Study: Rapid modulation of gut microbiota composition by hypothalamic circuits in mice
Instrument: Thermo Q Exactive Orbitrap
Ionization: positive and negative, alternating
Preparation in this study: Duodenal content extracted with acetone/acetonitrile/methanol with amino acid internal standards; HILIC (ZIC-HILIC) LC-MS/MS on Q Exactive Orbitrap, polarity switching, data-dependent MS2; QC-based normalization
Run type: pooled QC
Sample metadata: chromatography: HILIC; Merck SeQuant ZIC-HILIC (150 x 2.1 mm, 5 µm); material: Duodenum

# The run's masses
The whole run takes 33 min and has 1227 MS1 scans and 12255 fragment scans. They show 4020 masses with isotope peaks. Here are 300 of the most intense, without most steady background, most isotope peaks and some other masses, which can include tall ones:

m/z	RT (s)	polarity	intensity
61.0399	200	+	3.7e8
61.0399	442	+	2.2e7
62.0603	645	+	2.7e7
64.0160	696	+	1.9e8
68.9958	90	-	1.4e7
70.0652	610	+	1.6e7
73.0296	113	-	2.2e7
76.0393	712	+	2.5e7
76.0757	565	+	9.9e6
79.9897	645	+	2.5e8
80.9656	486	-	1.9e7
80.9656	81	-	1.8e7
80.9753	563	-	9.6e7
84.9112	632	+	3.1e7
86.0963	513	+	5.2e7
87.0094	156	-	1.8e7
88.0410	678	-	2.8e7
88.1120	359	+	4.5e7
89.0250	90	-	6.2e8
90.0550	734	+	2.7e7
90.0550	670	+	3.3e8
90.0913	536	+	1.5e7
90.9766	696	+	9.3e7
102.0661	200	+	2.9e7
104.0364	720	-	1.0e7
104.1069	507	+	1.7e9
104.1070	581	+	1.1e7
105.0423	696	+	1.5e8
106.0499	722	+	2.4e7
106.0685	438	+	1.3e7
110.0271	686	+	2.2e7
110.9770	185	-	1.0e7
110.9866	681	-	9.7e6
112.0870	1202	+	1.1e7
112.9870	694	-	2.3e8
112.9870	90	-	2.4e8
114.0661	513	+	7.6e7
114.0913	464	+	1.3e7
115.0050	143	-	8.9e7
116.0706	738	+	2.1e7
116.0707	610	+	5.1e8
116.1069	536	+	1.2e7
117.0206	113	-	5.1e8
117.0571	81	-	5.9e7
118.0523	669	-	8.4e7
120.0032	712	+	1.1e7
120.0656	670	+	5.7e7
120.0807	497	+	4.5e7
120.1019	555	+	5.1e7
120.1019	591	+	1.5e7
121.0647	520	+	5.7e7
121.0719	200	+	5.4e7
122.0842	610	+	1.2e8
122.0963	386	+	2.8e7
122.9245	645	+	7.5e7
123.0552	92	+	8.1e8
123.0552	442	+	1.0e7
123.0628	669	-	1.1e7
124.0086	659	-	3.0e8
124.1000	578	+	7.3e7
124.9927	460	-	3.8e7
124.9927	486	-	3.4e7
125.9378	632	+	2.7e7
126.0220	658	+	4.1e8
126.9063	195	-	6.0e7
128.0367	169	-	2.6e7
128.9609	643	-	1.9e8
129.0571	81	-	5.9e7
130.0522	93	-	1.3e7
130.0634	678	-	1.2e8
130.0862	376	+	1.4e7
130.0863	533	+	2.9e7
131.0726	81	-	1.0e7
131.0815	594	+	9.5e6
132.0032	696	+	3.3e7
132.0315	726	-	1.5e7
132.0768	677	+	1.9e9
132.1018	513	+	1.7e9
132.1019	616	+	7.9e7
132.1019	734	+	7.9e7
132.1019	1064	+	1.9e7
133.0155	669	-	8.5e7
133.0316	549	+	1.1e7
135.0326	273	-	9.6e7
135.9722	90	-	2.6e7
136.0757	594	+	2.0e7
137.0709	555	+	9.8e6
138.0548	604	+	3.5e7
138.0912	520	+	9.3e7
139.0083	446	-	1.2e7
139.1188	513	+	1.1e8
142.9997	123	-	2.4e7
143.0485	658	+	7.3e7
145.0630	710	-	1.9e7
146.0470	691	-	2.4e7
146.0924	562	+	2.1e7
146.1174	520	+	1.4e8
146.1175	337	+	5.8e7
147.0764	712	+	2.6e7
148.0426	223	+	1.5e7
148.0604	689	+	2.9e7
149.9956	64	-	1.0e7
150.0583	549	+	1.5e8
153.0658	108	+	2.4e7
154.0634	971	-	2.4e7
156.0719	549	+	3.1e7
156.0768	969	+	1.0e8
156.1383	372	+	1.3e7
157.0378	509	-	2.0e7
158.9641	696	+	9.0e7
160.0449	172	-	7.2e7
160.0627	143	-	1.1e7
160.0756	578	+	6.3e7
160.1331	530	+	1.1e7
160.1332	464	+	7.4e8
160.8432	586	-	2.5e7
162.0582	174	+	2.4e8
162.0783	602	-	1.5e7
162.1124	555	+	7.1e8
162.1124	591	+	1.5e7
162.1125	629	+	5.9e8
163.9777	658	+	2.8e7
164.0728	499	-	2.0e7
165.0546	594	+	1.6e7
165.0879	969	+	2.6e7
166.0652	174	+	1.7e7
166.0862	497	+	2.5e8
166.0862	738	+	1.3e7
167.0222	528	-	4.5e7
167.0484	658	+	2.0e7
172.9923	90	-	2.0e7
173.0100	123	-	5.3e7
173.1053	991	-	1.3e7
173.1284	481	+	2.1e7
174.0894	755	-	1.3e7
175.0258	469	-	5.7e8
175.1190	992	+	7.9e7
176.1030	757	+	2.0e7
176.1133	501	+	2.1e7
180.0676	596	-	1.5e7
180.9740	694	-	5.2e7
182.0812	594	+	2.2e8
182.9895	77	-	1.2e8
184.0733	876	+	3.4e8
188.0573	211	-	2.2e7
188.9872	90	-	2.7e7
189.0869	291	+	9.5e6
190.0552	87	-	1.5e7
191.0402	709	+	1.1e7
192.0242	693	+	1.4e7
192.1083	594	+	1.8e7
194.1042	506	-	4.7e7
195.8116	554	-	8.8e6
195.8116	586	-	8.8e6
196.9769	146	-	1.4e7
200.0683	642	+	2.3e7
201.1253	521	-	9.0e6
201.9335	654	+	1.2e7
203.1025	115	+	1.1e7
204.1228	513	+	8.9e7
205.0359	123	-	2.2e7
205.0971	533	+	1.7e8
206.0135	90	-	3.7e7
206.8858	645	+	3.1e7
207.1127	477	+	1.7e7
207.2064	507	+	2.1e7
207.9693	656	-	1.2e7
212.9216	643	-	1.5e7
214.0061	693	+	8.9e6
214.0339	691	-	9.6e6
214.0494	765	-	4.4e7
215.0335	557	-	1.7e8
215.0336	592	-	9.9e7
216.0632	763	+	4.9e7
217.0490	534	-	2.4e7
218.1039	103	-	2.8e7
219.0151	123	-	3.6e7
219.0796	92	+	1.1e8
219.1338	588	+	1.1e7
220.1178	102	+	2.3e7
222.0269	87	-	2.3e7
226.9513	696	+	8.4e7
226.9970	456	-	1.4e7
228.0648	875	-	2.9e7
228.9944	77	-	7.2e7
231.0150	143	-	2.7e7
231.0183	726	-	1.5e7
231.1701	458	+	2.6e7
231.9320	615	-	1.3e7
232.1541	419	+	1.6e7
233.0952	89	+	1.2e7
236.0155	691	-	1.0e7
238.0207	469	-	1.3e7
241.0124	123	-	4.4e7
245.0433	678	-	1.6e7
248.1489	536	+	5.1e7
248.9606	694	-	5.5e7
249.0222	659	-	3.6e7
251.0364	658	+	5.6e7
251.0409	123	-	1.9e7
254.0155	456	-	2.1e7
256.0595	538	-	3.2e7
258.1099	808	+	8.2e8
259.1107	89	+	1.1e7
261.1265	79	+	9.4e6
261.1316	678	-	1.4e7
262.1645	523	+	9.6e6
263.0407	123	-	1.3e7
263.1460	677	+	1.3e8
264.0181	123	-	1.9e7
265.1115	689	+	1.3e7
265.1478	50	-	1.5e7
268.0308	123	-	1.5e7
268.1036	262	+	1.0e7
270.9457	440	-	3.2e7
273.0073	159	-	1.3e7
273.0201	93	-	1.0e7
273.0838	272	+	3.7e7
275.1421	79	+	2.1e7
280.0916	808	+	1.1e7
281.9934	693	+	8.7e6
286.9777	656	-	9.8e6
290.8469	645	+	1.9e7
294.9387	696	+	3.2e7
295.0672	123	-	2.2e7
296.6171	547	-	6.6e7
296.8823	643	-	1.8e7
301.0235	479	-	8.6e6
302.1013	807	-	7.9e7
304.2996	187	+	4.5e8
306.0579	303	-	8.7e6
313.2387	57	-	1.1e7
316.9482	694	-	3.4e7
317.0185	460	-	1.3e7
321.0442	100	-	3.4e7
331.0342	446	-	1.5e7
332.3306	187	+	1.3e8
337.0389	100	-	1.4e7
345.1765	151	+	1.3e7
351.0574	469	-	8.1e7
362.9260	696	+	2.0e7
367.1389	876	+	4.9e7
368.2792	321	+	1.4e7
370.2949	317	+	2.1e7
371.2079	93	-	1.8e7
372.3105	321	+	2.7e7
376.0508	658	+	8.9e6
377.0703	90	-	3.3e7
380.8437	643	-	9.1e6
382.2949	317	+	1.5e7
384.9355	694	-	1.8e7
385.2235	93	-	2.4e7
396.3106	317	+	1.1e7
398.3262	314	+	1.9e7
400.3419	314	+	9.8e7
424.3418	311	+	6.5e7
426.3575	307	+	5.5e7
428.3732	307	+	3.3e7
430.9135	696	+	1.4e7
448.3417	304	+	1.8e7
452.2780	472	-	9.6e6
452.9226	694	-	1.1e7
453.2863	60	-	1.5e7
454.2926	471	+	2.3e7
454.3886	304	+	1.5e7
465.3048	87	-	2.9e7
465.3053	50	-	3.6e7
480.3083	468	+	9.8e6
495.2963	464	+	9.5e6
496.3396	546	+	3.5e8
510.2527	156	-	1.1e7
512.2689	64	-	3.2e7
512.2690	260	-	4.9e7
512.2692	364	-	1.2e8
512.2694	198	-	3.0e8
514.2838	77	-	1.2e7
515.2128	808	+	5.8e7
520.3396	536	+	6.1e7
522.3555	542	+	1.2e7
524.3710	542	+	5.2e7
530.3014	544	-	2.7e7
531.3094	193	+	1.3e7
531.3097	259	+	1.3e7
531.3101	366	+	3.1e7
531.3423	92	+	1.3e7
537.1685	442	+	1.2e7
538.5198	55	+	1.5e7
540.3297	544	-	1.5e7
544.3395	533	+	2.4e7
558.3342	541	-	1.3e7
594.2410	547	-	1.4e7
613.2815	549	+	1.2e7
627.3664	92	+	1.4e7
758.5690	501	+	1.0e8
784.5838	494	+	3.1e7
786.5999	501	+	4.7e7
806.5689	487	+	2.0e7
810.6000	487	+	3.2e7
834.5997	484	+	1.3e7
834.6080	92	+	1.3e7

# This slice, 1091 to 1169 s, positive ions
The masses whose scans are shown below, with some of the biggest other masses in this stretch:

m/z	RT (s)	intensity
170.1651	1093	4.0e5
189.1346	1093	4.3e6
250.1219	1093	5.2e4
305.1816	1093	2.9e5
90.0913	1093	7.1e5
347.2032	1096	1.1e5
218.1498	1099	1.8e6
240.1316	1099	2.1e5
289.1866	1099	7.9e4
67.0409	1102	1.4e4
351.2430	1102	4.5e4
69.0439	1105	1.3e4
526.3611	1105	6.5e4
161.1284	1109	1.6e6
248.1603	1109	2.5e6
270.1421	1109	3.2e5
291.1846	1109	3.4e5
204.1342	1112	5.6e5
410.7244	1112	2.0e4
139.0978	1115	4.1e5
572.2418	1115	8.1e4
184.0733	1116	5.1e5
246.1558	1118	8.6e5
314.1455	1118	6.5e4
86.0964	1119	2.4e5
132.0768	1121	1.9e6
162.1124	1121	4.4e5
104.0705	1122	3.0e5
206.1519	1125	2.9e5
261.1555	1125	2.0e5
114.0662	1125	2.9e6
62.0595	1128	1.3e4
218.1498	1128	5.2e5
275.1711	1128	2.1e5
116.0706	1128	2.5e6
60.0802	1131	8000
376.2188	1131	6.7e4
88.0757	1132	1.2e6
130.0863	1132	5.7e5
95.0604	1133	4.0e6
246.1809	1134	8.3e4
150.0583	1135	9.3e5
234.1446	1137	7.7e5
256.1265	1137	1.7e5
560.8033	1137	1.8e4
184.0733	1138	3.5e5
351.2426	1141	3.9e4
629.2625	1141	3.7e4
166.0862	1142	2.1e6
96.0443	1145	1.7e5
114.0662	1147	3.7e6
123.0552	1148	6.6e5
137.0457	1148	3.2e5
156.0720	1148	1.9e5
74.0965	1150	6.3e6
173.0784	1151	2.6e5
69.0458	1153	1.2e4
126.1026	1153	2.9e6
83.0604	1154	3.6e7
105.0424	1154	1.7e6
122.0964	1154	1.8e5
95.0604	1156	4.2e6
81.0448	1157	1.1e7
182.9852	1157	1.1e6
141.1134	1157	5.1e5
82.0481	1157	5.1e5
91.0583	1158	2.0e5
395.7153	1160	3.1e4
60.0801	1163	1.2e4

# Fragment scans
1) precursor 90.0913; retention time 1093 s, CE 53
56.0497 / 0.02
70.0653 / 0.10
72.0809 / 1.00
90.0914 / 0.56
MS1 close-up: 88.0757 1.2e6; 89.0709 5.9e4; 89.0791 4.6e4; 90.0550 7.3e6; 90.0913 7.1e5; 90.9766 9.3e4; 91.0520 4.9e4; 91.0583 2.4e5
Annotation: Ion C4H12NO+, likely [M+H]+ of C4H11NO; structure open. (p = 0.97).
Fragment ions:
  90.0914: C4H12NO+ precursor
  72.0809: C4H10N+
Candidates for C4H11NO [M+H]+, with the chance of each:
  21% Dimethylethanolamine, CN(C)CCO
  79% something else

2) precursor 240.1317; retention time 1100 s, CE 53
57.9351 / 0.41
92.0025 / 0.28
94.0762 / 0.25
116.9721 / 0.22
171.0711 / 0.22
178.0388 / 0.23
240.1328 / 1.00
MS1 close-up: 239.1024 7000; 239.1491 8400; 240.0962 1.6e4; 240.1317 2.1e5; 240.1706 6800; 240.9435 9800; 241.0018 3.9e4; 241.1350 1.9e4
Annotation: The ion is C9H19N3NaO3+. Another ion of the same compound would help confirm this. Much of the strong signal is not assigned to this ion.

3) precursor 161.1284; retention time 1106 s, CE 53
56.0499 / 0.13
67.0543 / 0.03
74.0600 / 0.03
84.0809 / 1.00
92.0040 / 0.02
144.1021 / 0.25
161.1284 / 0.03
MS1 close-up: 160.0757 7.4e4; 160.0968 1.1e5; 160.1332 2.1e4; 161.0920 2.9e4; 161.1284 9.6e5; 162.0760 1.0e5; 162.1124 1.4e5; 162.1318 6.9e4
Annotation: The ion is C7H17N2O2+. (p = 1.00). Class: Carboxylic acids and derivatives.
Fragment ions:
  161.1284: C7H17N2O2+ precursor
  144.1021: C7H14NO2+
  84.0809: C5H10N+
  56.0499: C3H6N+

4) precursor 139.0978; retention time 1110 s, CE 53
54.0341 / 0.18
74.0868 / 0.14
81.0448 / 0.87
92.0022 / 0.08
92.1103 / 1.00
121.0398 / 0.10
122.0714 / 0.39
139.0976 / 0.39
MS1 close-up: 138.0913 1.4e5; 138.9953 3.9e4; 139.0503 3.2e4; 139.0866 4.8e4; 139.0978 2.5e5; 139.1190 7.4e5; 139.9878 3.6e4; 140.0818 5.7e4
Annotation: The ion is C6H11N4+. (p = 1.00) Class: Diazines. The spectrum may be mixed.
Fragment ions:
  139.0976: C6H11N4+ precursor
  122.0714: C6H8N3+
  81.0448: C4H5N2+
  54.0341: C3H4N+

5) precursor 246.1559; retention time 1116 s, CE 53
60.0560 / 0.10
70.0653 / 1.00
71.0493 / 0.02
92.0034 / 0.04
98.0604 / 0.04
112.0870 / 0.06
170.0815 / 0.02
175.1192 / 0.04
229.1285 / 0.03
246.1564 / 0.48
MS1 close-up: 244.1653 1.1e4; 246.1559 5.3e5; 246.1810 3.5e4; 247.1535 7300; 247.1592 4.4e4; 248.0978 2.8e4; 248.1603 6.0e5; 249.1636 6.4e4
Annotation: Ion C9H20N5O3+, likely [M+H]+ of C9H19N5O3; structure open. (p = 0.97). Class: Carboxylic acids and derivatives.
Fragment ions:
  246.1564: C9H20N5O3+ precursor
  112.0870: C5H10N3+
  70.0653: C4H8N+
Candidates for C9H19N5O3 [M+H]+, with the chance of each:
  24% Arginylalanine, CC(NC(=O)C(N)CCCNC(=N)N)C(=O)O
  5% alanylarginine, CC(N)C(=O)NC(CCCN=C(N)N)C(=O)O
  71% something else

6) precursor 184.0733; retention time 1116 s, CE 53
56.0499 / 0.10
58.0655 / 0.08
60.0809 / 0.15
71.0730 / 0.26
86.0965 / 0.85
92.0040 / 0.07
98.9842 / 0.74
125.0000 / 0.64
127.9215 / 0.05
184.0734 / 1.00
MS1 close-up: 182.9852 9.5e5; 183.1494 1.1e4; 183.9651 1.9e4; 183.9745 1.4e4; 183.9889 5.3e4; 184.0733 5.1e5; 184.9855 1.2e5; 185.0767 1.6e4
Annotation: The ion is C5H15NO4P+. (p = 1.00).
Fragment ions:
  184.0734: C5H15NO4P+ precursor
  125.0000: C2H6O4P+
  98.9842: H4O4P+
  86.0965: C5H12N+
  60.0809: C3H10N+
  58.0655: C3H8N+
  56.0499: C3H6N+

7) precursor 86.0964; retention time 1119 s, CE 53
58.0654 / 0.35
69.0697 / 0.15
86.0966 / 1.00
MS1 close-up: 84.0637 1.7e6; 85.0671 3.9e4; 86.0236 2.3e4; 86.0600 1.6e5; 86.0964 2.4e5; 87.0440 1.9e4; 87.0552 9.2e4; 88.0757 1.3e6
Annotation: The ion is C5H12N+. Possibly formed in the source. (p = 1.00).
Fragment ions:
  86.0966: C5H12N+ precursor
  69.0697: C5H9+
  58.0654: C3H8N+

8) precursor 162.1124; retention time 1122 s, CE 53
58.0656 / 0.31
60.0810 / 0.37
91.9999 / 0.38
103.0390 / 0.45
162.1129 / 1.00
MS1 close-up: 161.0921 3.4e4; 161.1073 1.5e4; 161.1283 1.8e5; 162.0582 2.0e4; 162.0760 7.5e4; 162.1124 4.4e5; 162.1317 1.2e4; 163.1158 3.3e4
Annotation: The ion is C7H16NO3+. (p = 1.00).
Fragment ions:
  162.1129: C7H16NO3+ precursor
  103.0390: C4H7O3+
  60.0810: C3H10N+
  58.0656: C3H8N+

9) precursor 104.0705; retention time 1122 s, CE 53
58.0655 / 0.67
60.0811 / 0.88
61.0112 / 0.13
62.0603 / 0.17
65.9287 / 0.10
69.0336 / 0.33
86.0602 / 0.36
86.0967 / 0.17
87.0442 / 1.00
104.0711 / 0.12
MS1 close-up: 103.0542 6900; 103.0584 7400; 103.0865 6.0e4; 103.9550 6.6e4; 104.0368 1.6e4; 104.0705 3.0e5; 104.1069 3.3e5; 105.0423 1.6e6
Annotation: Ion C4H10NO2+, likely [M+H]+ of C4H9NO2; structure open. (p = 0.94).
Fragment ions:
  104.0711: C4H10NO2+ precursor
  87.0442: C4H7O2+
  86.0602: C4H8NO+
  69.0336: C4H5O+
  62.0603: C2H8NO+
  60.0811: C3H10N+
  58.0655: C3H8N+
Candidates for C4H9NO2 [M+H]+, with the chance of each:
  29% gamma-Aminobutyric acid, NCCCC(=O)O
  71% something else

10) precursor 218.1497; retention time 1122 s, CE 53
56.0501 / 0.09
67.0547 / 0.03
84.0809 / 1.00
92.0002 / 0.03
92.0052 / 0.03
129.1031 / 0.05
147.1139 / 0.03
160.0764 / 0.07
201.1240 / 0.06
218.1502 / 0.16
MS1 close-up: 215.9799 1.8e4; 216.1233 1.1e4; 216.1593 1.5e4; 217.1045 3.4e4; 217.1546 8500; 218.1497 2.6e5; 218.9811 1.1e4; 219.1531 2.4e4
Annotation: The ion is C9H20N3O3+. (p = 1.00). Class: Carboxylic acids and derivatives.
Fragment ions:
  218.1502: C9H20N3O3+ precursor
  201.1240: C9H17N2O3+
  129.1031: C6H13N2O+
  84.0809: C5H10N+
  56.0501: C3H6N+

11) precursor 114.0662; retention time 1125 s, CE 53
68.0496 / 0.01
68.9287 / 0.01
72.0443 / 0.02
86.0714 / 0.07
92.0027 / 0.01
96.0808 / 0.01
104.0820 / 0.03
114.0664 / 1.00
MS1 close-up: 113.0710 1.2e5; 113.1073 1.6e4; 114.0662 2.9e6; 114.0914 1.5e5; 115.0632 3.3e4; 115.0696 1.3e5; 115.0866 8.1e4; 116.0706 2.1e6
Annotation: The ion is C4H8N3O+. (p = 1.00).
Fragment ions:
  114.0664: C4H8N3O+ precursor
  86.0714: C3H8N3+
  72.0443: C3H6NO+
Candidates, with the chance of each:
  14% Creatinine, Cn1cc(O)nc1N as [M+H]+
  12% Creatine, CN(CC(=O)O)C(=N)N as [M+H-H2O]+
  74% something else

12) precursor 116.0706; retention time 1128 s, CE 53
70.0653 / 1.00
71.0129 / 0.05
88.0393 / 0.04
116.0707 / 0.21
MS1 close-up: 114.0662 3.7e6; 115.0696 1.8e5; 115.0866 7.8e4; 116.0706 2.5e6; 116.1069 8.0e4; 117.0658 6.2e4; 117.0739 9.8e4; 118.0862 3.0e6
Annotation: Ion C5H10NO2+, likely [M+H]+ of C5H9NO2; structure open. (p = 0.88).
Fragment ions:
  116.0707: C5H10NO2+ precursor
  88.0393: C3H6NO2+
  71.0129: C3H3O2+
  70.0653: C4H8N+
Candidates for C5H9NO2 [M+H]+, with the chance of each:
  41% Proline, O=C(O)C1CCCN1
  59% something else

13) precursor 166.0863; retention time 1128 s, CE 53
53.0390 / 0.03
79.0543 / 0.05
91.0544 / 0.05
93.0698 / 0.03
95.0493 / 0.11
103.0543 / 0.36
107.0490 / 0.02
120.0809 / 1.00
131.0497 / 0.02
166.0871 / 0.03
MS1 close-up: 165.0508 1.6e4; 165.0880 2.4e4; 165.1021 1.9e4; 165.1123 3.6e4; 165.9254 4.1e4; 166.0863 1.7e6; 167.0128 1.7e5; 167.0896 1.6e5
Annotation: [M+H]+ of Phenylalanine (C9H11NO2); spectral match. NC(Cc1ccccc1)C(=O)O. Belongs to Organic acids and derivatives / Carboxylic acids and derivatives.
Fragment ions:
  166.0871: C9H12NO2+ precursor
  120.0809: C8H10N+ phenylalanine immonium
  107.0490: C7H7O+
  103.0543: C8H7+
  95.0493: C6H7O+
  93.0698: C7H9+ from *Cc1ccccc1
  91.0544: C7H7+ benzyl/tropylium
  79.0543: C6H7+ from *c1ccccc1
  53.0390: C4H5+

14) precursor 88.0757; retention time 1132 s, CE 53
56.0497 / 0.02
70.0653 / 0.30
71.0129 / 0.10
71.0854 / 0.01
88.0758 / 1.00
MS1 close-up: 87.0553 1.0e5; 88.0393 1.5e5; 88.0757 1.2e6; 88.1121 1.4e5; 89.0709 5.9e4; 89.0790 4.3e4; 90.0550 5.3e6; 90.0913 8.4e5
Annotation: Ion C4H10NO+, likely [M+H]+ of C4H9NO; structure open. (p = 0.96).
Fragment ions:
  88.0758: C4H10NO+ precursor
  70.0653: C4H8N+
  56.0497: C3H6N+
Candidates for C4H9NO [M+H]+, with the chance of each:
  29% 2-(1-Aziridinyl)ethanol, OCCN1CC1
  9% Morpholine, C1COCCN1
  8% N-butan-2-ylidenehydroxylamine, CCC(C)=NO
  8% butanal oxime, CCCC=NO
  46% something else

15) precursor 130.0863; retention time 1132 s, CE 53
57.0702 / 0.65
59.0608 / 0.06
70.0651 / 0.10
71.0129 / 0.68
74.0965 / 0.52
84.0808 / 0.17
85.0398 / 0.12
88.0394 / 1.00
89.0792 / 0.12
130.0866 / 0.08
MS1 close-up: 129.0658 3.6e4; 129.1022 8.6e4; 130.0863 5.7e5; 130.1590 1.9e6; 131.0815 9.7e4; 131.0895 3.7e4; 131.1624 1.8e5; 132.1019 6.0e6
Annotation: The ion is C6H12NO2+. Possibly formed in the source. (p = 1.00).
Fragment ions:
  130.0866: C6H12NO2+ precursor
  88.0394: C3H6NO2+
  84.0808: C5H10N+
  74.0965: C4H12N+
  71.0129: C3H3O2+
  70.0651: C4H8N+
  57.0702: C4H9+

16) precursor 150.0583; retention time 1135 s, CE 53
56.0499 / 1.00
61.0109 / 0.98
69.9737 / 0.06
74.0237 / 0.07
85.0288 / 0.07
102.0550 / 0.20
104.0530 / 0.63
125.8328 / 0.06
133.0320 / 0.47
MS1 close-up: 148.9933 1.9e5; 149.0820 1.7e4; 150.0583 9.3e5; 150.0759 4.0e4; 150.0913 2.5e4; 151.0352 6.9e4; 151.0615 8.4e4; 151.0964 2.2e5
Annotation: Putatively Methionine (C5H11NO2S, [M+H]+): CSCCC(N)C(=O)O.
Fragment ions:
  133.0320: C5H9O2S+
  104.0530: C4H10NS+
  102.0550: C4H8NO2+
  61.0109: C2H5S+
  56.0499: C3H6N+

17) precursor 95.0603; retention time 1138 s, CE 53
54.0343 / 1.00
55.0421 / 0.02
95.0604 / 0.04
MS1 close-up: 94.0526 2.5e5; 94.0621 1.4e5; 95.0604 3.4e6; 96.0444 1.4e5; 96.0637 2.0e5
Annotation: The ion is C5H7N2+. (p = 1.00).
Fragment ions:
  95.0604: C5H7N2+ precursor
  54.0343: C3H4N+

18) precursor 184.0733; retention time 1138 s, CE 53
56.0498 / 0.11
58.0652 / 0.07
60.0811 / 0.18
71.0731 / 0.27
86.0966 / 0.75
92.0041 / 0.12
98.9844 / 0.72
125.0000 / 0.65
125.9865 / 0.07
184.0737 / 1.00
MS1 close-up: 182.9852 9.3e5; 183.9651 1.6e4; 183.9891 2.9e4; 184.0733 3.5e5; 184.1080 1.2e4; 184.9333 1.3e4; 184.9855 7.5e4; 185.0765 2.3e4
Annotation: The ion is C5H15NO4P+. (p = 1.00).
Fragment ions:
  184.0737: C5H15NO4P+ precursor
  125.0000: C2H6O4P+
  98.9844: H4O4P+
  86.0966: C5H12N+
  60.0811: C3H10N+
  58.0652: C3H8N+
  56.0498: C3H6N+

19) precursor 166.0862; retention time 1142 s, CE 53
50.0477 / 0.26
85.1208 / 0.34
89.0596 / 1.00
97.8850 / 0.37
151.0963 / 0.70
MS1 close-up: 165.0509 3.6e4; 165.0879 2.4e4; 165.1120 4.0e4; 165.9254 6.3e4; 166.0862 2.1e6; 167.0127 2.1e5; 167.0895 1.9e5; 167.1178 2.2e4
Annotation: The ion is C9H12NO2+. Much of the strong signal is not assigned to this ion.

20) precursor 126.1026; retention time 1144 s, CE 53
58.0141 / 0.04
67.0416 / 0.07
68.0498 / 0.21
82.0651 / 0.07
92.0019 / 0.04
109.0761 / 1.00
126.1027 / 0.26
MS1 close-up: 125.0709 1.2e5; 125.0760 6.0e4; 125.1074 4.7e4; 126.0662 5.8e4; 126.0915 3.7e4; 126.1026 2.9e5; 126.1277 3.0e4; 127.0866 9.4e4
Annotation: Ion C6H12N3+, likely [M+H]+ of C6H11N3; structure open. (p = 1.00). Class: Organonitrogen compounds.
Fragment ions:
  126.1027: C6H12N3+ precursor
  109.0761: C6H9N2+
  82.0651: C5H8N+
  68.0498: C4H6N+

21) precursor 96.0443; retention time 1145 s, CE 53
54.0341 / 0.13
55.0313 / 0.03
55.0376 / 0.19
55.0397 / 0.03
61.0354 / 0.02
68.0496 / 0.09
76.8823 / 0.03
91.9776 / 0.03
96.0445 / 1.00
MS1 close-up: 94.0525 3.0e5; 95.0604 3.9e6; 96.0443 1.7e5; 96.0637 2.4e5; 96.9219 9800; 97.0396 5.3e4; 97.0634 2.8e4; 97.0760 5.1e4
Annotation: The ion is C5H6NO+. The spectrum may be mixed.

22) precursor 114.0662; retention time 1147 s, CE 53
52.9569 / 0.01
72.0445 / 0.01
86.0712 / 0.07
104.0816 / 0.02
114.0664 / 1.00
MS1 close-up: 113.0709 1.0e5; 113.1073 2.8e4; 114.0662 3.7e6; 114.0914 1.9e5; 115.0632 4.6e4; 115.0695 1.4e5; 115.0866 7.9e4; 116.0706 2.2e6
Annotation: [M+H]+ of C4H7N3O, probably Creatinine, CN1CC(=O)NC1=N. (p = 0.71).
Fragment ions:
  114.0664: C4H8N3O+ precursor
  86.0712: C3H8N3+
  72.0445: C3H6NO+
Candidates, with the chance of each:
  71% Creatinine, CN1CC(=O)NC1=N as [M+H]+
  5% Creatine, CN(CC(=O)O)C(=N)N as [M+H-H2O]+
  24% something else

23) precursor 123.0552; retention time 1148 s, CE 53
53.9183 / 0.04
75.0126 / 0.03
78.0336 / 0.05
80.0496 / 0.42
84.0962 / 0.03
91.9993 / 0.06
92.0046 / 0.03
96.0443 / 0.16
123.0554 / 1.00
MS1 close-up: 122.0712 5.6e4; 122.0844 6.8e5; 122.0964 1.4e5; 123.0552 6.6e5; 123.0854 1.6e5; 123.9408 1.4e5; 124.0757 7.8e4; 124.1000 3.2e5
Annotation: Likely Nicotinamide, NC(=O)c1cccnc1 or a close isomer (C6H6N2O, [M+H]+). (p = 0.70).
Fragment ions:
  123.0554: C6H7N2O+ precursor
  96.0443: C5H6NO+
  80.0496: C5H6N+
  78.0336: C5H4N+
Candidates for C6H6N2O [M+H]+, with the chance of each:
  43% Nicotinamide, NC(=O)c1cccnc1
  57% something else

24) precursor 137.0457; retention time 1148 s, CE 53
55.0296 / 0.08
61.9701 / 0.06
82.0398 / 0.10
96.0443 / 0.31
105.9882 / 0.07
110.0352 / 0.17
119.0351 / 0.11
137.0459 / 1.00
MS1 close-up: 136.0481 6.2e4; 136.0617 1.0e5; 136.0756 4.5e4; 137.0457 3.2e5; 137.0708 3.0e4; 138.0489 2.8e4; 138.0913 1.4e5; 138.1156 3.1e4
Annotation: [M+H]+ of C5H4N4O, probably Hypoxanthine, Oc1ncnc2nc[nH]c12. (p = 0.75). Class: Imidazopyrimidines.
Fragment ions:
  137.0459: C5H5N4O+ precursor
  119.0351: C5H3N4+
  110.0352: C4H4N3O+
  82.0398: C3H4N3+
  55.0296: C2H3N2+
Candidates for C5H4N4O [M+H]+, with the chance of each:
  75% Hypoxanthine, Oc1ncnc2nc[nH]c12
  5% Allopurinol, Oc1ncnc2n[nH]cc12
  20% something else

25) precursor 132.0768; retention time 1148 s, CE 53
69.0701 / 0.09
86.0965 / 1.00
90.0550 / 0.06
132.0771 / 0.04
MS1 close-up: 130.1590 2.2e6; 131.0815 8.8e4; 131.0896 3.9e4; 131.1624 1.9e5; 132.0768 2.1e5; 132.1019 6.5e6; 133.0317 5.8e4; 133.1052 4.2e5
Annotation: The ion is C4H10N3O2+. Much of the strong signal is not assigned to this ion. The spectrum may be mixed.

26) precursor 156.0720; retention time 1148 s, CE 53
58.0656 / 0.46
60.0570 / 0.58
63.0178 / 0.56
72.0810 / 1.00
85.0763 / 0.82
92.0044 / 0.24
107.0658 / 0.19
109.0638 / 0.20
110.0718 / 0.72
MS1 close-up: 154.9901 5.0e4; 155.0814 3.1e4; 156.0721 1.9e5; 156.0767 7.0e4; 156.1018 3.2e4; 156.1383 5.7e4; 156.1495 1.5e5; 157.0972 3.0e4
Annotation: Low-mass fragments fit 85.0763 C4H9N2+. The spectrum may be mixed.

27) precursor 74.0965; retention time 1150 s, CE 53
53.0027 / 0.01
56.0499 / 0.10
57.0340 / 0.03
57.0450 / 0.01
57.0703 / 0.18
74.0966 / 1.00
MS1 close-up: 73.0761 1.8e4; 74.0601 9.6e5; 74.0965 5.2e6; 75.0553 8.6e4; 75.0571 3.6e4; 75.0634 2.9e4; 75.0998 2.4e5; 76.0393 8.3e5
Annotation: The ion is C4H12N+. (p = 1.00).
Fragment ions:
  74.0966: C4H12N+ precursor
  57.0703: C4H9+

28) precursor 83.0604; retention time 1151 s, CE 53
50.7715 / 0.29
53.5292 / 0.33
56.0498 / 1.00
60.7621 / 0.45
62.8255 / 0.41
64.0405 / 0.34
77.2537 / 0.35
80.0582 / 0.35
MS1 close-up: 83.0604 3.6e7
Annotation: Ion C4H7N2+, likely [M+H]+ of C4H6N2; structure open. Much of the strong signal is not assigned to this ion.

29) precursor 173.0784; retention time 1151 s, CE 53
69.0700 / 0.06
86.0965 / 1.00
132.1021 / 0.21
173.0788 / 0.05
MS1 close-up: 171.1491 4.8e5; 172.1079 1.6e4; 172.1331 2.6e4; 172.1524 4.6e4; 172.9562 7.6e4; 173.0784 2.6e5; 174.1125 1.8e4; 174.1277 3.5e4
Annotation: No annotation.

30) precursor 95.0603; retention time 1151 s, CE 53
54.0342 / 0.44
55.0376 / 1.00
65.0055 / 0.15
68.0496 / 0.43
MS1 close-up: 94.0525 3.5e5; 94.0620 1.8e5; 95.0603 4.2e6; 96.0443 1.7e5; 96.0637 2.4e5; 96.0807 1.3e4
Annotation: The ion is C5H7N2+. Much of the strong signal is not assigned to this ion.

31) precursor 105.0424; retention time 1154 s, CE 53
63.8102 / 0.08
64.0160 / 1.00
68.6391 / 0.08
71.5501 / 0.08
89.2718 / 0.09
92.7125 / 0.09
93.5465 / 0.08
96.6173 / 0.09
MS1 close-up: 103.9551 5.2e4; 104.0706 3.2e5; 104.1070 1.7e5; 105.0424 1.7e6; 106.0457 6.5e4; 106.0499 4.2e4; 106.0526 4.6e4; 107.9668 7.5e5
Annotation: The ion is C4H6N2Na+. Another ion of the same compound would help confirm this. (p = 0.98).
Fragment ions:
  64.0160: C2H3NNa+

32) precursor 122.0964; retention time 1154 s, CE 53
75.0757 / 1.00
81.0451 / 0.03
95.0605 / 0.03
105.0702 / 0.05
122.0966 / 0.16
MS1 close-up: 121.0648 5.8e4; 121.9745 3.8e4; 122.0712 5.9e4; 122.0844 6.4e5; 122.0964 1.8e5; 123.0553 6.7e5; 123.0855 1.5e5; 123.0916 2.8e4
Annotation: Ion formula probably C8H12N+. Much of the strong signal is not assigned to this ion. The spectrum may be mixed.

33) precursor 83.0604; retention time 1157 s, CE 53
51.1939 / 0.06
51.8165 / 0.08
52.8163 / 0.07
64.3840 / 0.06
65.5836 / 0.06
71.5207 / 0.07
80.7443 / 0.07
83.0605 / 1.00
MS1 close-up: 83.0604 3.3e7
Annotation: The ion is C4H7N2+. A better scan would help confirm this.

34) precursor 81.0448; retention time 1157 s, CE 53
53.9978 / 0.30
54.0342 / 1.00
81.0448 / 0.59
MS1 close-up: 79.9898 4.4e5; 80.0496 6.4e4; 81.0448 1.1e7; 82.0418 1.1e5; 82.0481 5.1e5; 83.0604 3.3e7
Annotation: Ion C4H5N2+, likely [M+H]+ of C4H4N2; structure open. (p = 0.88).
Fragment ions:
  81.0448: C4H5N2+ precursor
  54.0342: C3H4N+
Candidates for C4H4N2 [M+H]+, with the chance of each:
  29% Pyrimidine, c1cncnc1
  7% Pyridazine, c1ccnnc1
  7% Pyrazine, c1cnccn1
  57% something else

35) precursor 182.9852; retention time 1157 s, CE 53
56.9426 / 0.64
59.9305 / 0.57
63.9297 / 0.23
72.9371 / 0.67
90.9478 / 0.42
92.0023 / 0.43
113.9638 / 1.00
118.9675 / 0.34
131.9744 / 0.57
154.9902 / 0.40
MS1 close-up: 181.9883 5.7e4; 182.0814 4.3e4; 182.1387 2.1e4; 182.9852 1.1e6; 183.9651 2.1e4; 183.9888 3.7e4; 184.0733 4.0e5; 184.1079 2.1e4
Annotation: Likely inorganic or metal-containing ion. (p = 0.80)

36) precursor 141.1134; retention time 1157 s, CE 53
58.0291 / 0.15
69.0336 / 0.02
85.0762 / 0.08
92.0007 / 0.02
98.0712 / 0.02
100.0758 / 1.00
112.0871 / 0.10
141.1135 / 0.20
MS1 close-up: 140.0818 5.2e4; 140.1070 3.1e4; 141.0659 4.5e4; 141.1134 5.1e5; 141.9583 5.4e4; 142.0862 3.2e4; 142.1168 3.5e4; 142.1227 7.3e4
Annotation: The ion is C6H13N4+.

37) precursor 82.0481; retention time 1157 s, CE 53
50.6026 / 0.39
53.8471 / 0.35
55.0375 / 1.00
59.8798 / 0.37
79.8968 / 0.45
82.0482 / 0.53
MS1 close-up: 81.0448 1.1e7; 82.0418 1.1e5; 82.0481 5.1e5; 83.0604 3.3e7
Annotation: The ion is C4H5N2+. What was isolated is the M+1 isotope of that ion.

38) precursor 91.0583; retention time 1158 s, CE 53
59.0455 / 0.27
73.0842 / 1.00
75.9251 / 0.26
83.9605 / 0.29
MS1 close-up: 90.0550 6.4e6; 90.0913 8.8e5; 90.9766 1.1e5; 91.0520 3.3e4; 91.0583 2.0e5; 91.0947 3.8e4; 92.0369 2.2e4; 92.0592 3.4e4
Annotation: Ion formula probably C3H8NO2+. What was isolated is the M+1 isotope of that ion. The spectrum may be mixed.

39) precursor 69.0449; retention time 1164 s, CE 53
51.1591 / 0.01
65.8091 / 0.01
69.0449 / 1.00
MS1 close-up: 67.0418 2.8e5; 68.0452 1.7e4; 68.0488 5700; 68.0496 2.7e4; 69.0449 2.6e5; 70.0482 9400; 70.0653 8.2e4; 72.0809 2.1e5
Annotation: The ion is C3H5N2+. Possibly formed in the source.

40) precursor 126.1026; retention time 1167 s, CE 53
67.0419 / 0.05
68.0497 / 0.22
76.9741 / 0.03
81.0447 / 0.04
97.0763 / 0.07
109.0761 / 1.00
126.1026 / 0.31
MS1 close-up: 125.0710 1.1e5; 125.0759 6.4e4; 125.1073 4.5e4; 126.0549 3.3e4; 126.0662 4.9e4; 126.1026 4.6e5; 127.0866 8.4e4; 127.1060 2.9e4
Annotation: Ion C6H12N3+, likely [M+H]+ of C6H11N3; structure open. (p = 1.00).
Fragment ions:
  126.1026: C6H12N3+ precursor
  109.0761: C6H9N2+
  97.0763: C5H9N2+
  81.0447: C4H5N2+
  68.0497: C4H6N+

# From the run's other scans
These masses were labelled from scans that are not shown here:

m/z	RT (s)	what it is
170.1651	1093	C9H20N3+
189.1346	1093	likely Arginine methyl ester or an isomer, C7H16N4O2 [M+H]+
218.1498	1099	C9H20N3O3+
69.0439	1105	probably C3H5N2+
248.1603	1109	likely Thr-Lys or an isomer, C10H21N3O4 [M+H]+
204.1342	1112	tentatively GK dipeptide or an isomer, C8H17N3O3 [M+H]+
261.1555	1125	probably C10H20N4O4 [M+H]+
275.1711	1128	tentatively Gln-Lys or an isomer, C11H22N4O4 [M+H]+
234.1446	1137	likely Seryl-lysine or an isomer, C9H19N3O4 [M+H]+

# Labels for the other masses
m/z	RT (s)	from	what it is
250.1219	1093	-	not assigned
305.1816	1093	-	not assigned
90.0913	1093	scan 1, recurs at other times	probably C4H11NO [M+H]+ (perhaps background, or a peak's tail)
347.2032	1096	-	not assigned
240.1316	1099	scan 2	probably C9H19N3NaO3+ (the spectrum may be mixed)
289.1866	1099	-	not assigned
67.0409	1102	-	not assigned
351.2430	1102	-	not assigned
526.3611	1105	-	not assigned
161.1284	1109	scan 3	C7H17N2O2+
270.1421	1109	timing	probably [M+Na]+ of the molecule that gives 248.1603 (likely Thr-Lys or an isomer)
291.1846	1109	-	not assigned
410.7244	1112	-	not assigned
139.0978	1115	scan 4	C6H11N4+ (the spectrum may be mixed)
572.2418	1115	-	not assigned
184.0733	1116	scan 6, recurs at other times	C5H15NO4P+ (perhaps background, or a peak's tail)
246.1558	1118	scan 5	probably C9H19N5O3 [M+H]+
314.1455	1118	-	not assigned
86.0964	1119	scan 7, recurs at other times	C5H12N+ (perhaps background, or a peak's tail)
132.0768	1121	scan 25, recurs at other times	probably C4H10N3O2+ (the spectrum may be mixed) (perhaps background, or a peak's tail)
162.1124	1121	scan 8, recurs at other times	C7H16NO3+ (perhaps background, or a peak's tail)
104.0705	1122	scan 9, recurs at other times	probably C4H9NO2 [M+H]+ (perhaps background, or a peak's tail)
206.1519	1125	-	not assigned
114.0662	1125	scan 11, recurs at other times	C4H8N3O+ (perhaps background, or a peak's tail)
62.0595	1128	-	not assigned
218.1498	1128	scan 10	C9H20N3O3+
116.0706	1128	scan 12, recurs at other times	probably C5H9NO2 [M+H]+ (perhaps background, or a peak's tail)
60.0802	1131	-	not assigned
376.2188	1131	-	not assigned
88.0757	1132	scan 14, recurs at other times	probably C4H9NO [M+H]+ (perhaps background, or a peak's tail)
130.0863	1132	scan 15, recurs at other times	C6H12NO2+ (perhaps background, or a peak's tail)
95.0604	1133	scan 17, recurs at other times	C5H7N2+ (perhaps background, or a peak's tail)
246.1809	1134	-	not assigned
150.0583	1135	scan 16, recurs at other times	putatively Methionine, C5H11NO2S [M+H]+ (perhaps background, or a peak's tail)
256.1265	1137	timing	probably [M+Na]+ of the molecule that gives 234.1446 (likely Seryl-lysine or an isomer)
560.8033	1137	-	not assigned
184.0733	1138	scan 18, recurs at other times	C5H15NO4P+ (perhaps background, or a peak's tail)
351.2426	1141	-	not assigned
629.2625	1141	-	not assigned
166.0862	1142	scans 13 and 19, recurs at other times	putatively Phenylalanine, C9H11NO2 [M+H]+ (perhaps background, or a peak's tail)
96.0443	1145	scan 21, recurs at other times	probably C5H6NO+ (the spectrum may be mixed) (perhaps background, or a peak's tail)
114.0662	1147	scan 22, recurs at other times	likely Creatinine, C4H7N3O [M+H]+ (perhaps background, or a peak's tail)
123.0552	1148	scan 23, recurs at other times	likely Nicotinamide or an isomer, C6H6N2O [M+H]+ (perhaps background, or a peak's tail)
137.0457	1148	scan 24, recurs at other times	likely Hypoxanthine, C5H4N4O [M+H]+ (perhaps background, or a peak's tail)
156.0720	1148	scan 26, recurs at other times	not assigned (perhaps background, or a peak's tail)
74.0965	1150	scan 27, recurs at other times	C4H12N+ (perhaps background, or a peak's tail)
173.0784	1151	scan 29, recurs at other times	not assigned (perhaps background, or a peak's tail)
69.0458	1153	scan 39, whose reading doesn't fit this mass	not assigned
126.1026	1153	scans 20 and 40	probably C6H11N3 [M+H]+
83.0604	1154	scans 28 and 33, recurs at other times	probably C4H6N2 [M+H]+ (the spectrum may be mixed) (perhaps background, or a peak's tail)
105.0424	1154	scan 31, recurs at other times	probably C4H6N2Na+ (perhaps background, or a peak's tail)
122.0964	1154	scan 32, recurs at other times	tentatively C8H12N+ (the spectrum may be mixed) (perhaps background, or a peak's tail)
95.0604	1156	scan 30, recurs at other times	probably C5H7N2+ (the spectrum may be mixed) (perhaps background, or a peak's tail)
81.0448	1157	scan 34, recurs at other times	probably C4H4N2 [M+H]+ (perhaps background, or a peak's tail)
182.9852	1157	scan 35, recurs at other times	probably an inorganic or metal-containing ion (perhaps background, or a peak's tail)
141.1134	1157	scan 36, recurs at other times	probably C6H13N4+ (perhaps background, or a peak's tail)
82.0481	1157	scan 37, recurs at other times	perhaps an isotope peak of C4H5N2+ (perhaps background, or a peak's tail)
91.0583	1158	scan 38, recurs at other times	perhaps an isotope peak of C3H8NO2+ (perhaps background, or a peak's tail)
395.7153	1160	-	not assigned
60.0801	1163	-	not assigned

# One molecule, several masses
- At 1109 s, 2 masses probably come from one molecule, likely Thr-Lys or an isomer (C10H21N3O4): 248.1603 [M+H]+ and 270.1421 [M+Na]+.
- At 1137 s, 2 masses probably come from one molecule, likely Seryl-lysine or an isomer (C9H19N3O4): 234.1446 [M+H]+ and 256.1265 [M+Na]+.